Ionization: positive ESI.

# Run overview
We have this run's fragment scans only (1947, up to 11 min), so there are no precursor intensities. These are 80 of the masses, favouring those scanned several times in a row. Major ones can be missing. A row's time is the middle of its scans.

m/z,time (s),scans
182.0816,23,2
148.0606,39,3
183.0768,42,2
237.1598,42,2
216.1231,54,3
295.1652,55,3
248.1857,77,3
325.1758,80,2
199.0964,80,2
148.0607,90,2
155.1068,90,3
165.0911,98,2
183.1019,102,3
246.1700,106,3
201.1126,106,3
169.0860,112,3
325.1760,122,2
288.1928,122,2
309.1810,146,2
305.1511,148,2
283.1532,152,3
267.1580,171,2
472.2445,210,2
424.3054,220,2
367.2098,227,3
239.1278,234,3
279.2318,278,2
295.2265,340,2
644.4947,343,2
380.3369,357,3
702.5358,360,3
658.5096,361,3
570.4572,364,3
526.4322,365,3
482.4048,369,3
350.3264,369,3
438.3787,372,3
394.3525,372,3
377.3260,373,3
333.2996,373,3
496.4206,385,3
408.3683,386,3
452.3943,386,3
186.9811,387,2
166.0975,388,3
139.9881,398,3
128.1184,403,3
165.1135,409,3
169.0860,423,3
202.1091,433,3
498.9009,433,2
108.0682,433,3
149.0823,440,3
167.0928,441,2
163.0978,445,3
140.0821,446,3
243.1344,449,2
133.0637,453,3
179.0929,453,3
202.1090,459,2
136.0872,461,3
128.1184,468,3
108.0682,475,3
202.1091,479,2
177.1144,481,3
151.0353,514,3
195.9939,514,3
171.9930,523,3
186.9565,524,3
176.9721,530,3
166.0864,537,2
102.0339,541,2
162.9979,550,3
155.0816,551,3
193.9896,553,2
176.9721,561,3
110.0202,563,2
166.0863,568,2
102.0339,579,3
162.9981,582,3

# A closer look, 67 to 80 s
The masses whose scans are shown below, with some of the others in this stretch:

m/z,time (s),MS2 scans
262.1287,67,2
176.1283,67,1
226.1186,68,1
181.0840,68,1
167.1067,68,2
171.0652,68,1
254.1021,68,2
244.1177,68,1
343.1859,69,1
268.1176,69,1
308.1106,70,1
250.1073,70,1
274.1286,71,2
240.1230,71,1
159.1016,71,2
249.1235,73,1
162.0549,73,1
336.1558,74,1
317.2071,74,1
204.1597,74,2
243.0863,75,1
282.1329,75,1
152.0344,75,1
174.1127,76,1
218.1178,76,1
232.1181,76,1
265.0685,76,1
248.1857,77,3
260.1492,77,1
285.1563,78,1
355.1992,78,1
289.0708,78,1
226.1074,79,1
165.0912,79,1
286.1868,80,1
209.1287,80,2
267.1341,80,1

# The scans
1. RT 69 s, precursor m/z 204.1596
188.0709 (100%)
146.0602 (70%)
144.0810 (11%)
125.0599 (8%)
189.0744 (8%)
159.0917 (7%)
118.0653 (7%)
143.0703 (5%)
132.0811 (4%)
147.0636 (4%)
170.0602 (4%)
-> The ion is C10H22NO3+. A better scan would help confirm this. Some main peaks are unassigned, so the spectrum may be mixed.

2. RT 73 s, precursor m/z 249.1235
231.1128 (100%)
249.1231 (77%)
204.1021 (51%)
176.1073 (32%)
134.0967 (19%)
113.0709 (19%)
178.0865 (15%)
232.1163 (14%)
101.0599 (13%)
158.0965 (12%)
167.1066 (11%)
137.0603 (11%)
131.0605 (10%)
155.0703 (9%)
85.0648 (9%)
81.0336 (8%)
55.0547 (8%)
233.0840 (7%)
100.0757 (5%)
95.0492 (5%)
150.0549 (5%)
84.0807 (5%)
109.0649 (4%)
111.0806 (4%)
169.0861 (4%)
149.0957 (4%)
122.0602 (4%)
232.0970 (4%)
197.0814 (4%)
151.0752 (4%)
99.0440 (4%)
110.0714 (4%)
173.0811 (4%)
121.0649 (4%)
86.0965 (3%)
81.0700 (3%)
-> The ion is C13H17N2O3+.

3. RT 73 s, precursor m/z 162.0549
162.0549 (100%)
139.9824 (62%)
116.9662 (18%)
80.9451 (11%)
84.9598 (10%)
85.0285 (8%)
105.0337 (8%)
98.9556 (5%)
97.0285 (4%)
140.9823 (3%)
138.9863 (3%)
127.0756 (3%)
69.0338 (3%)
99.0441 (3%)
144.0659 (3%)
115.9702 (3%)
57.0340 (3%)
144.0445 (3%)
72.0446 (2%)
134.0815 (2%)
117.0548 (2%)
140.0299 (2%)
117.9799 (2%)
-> Best ion formula, uncertain: C9H8NO2+.

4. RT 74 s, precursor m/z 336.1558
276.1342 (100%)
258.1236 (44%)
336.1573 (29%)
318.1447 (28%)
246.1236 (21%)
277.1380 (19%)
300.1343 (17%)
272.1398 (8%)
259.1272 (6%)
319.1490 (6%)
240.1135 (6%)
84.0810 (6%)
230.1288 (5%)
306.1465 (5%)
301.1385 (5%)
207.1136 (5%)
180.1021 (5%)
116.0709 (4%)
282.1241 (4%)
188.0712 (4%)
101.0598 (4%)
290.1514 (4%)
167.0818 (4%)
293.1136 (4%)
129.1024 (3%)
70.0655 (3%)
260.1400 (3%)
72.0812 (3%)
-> Ion C16H22N3O5+, likely [M+H]+ of C16H21N3O5; structure open.

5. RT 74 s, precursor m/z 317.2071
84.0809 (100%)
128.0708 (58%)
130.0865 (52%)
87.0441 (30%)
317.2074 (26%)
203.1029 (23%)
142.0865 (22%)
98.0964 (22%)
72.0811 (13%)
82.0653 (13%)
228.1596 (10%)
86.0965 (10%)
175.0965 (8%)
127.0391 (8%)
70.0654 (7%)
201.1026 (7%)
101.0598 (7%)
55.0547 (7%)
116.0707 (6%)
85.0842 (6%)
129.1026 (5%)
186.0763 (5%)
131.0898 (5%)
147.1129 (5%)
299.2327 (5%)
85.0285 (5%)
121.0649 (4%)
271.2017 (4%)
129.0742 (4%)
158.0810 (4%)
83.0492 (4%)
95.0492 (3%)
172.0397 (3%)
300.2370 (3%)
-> Ion C15H29N2O5+, likely [M+H]+ of C15H28N2O5; structure open. Likely class: Carboxylic acids and derivatives.

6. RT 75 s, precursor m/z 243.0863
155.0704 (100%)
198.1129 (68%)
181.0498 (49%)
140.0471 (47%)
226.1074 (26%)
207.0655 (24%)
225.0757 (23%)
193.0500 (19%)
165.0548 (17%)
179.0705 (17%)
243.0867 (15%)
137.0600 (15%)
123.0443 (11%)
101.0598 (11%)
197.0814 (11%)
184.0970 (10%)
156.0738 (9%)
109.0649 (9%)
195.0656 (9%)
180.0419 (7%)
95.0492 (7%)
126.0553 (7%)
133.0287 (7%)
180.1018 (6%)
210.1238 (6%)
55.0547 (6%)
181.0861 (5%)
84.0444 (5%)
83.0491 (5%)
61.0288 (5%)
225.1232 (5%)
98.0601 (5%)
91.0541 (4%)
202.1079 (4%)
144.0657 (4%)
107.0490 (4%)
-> Precursor loses H2O to 225.0757, 2 H2O to 207.0655, CH2O2 to 197.0814, CH2O2 + H2O to 179.0705. [M+H]+ of C11H14O6; a weak lead is 2,3-dihydroxy-1-(4-hydroxy-3,5-dimethoxyphenyl)propan-1-one, COc1cc(C(=O)C(O)CO)cc(OC)c1O or something close to it.
Ranked candidates for C11H14O6 [M+H]+:
- 2,3-dihydroxy-1-(4-hydroxy-3,5-dimethoxyphenyl)propan-1-one, COc1cc(C(=O)C(O)CO)cc(OC)c1O 42%
- other 58%

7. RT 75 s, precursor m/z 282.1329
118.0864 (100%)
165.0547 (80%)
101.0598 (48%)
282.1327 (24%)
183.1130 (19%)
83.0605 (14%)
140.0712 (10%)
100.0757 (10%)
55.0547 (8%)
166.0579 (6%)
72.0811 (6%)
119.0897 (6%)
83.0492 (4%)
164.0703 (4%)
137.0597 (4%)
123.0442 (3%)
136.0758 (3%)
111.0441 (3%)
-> Best ion formula, uncertain: C14H20NO5+.

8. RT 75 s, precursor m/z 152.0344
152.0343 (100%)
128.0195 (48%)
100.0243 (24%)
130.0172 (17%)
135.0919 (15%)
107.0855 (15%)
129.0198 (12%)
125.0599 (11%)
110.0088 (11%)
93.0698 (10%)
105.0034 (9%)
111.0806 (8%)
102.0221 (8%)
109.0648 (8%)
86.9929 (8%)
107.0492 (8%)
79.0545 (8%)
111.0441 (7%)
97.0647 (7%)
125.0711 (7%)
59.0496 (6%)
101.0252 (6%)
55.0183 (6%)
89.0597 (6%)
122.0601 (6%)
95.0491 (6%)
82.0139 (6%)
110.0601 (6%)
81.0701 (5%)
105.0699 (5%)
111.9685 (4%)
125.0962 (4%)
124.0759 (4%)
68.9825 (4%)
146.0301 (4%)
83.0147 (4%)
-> Small ions: 89.0597 C4H9O2+, 55.0183 C3H3O+. No confident formula. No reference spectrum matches.

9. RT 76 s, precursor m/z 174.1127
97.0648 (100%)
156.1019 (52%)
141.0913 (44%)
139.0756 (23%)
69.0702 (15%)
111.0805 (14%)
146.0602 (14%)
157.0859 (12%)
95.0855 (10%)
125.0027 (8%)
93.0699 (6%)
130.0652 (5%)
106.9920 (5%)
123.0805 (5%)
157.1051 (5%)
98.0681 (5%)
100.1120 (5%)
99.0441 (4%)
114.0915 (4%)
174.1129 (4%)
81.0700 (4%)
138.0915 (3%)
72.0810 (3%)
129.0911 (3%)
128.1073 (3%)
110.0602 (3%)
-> The ion is C8H16NO3+.

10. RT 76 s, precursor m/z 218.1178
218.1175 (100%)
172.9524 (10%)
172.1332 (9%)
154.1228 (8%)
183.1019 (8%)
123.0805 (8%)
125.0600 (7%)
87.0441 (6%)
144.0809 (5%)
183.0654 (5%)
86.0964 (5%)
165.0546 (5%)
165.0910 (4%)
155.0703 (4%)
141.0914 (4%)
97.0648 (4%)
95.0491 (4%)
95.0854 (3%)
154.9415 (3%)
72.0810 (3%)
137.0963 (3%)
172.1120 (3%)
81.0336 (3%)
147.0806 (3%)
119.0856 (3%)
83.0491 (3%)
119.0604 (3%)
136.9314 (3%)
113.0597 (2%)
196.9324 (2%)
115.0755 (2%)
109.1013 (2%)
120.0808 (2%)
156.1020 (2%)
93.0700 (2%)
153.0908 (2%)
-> Precursor loses CH2O2 to 172.1120. Best ion formula, uncertain: C13H16NO2+. A better scan would help confirm this.

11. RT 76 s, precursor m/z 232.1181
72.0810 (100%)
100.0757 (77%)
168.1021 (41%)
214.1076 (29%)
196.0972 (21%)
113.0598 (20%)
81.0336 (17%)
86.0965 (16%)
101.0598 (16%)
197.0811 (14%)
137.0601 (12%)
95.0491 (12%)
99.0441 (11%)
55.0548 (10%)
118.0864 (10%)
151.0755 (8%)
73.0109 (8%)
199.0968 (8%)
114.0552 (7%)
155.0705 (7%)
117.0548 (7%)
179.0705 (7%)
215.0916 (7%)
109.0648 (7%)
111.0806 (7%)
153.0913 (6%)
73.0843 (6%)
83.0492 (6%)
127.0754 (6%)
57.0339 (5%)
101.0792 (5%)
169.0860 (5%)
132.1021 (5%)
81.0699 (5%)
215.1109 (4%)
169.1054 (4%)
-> The ion is C10H18NO5+.

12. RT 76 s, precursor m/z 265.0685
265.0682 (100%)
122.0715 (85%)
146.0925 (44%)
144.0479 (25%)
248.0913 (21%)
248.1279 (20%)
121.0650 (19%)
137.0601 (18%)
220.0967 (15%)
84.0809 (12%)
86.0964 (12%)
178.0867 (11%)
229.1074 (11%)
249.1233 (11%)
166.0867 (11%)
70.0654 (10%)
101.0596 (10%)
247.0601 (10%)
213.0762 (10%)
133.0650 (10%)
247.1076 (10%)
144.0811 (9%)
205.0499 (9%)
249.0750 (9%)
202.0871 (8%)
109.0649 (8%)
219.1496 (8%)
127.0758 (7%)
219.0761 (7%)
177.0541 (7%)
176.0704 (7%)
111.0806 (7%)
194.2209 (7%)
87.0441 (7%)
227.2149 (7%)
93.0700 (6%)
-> Comes out with scan 6, and together they fit one molecule, C11H14O6, as [M+H]+ there and [M+Na]+ here. From this scan alone: Small ions: 146.0925 C5H12N3O2+, 137.0601 C8H9O2+, 122.0715 C6H8N3+, 121.0650 C8H9O+, 84.0809 C5H10N+. No confident formula. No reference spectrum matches.

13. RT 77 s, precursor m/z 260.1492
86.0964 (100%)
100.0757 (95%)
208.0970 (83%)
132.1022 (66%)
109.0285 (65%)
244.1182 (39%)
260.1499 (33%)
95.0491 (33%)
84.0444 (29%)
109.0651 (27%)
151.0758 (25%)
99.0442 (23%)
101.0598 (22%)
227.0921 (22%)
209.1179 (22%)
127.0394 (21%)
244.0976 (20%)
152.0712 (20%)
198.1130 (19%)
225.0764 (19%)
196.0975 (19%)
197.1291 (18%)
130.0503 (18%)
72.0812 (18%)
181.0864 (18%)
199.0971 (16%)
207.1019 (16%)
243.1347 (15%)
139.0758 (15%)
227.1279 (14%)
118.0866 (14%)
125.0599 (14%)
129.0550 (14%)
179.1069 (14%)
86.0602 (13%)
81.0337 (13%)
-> Ion C12H22NO5+, likely [M+H]+ of C12H21NO5; structure open. Likely class: Carboxylic acids and derivatives.

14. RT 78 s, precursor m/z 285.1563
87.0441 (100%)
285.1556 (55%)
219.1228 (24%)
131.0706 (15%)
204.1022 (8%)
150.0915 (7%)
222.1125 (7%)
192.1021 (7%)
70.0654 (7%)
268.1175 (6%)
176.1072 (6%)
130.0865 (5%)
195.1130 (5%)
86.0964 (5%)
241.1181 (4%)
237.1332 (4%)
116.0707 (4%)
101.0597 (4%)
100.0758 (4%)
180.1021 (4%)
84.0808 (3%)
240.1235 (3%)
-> Best ion formula, uncertain: C12H21N4O4+.

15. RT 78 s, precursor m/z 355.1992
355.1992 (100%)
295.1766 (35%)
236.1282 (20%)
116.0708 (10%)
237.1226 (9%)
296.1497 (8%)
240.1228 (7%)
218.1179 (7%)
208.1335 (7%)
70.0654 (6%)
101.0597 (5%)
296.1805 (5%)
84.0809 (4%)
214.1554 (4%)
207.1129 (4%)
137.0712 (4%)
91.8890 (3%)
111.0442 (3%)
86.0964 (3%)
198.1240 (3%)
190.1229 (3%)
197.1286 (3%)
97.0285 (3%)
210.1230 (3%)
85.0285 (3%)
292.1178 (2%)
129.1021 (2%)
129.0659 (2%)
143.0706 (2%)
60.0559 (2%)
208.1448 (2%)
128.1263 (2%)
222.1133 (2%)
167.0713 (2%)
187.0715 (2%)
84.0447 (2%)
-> Small ions: 137.0712 C7H9N2O+, 116.0708 C5H10NO2+, 101.0597 C5H9O2+, 84.0809 C5H10N+, 70.0654 C4H8N+. Possible markers: 70.0654 (proline immonium). No confident formula. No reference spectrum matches.

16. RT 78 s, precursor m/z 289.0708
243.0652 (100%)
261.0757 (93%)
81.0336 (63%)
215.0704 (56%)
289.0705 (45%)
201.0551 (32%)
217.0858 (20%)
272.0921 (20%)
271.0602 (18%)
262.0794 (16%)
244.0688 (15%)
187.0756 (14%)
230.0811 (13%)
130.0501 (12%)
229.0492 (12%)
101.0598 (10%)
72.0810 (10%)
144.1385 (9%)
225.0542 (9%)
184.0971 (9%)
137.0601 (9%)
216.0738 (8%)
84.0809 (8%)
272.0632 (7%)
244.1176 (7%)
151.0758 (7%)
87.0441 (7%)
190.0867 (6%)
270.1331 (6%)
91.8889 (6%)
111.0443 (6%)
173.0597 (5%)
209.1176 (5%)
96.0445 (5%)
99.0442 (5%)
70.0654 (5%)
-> Ion C15H13O6+, likely [M+H]+ of C15H12O6; structure open.

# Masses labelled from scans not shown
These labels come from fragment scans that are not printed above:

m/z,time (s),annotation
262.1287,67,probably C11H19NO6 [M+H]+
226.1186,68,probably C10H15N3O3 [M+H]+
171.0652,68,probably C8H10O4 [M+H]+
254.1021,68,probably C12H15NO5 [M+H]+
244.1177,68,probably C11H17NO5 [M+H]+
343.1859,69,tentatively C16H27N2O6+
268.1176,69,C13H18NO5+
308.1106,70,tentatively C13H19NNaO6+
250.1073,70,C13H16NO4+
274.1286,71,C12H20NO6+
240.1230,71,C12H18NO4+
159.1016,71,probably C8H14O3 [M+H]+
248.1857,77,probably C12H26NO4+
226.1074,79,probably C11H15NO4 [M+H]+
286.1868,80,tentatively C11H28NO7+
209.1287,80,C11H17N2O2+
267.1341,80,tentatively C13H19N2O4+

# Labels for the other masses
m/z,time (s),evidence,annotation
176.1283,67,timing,probably [M+NH4]+ of the molecule that gives 159.1016 (C8H14O3)
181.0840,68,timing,probably [M+Na]+ of the molecule that gives 159.1016 (C8H14O3)
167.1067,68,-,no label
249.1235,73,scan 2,C13H17N2O3+
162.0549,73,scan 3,tentatively C9H8NO2+
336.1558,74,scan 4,probably C16H21N3O5 [M+H]+
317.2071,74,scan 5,probably C15H28N2O5 [M+H]+
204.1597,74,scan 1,probably C10H22NO3+ (the spectrum may be mixed)
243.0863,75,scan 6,"tentatively 2,3-dihydroxy-1-(4-hydroxy-3,5-dimethoxyphenyl)propan-1-one or an isomer, C11H14O6 [M+H]+"
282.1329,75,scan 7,tentatively C14H20NO5+
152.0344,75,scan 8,no label
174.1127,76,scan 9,C8H16NO3+
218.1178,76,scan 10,tentatively C13H16NO2+
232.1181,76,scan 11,C10H18NO5+
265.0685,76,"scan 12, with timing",probably [M+Na]+ of the molecule that gives 243.0863 (C11H14O6)
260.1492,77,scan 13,probably C12H21NO5 [M+H]+
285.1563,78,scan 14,tentatively C12H21N4O4+
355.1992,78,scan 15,no label
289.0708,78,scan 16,probably C15H12O6 [M+H]+
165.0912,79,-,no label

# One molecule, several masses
- At 71 s, 3 masses probably come from one molecule, C8H14O3: 159.1016 [M+H]+, 181.0840 [M+Na]+ and 176.1283 [M+NH4]+.
- At 75 s, 2 masses probably come from one molecule, tentatively 2,3-dihydroxy-1-(4-hydroxy-3,5-dimethoxyphenyl)propan-1-one or an isomer (C11H14O6): 243.0863 [M+H]+ and 265.0685 [M+Na]+.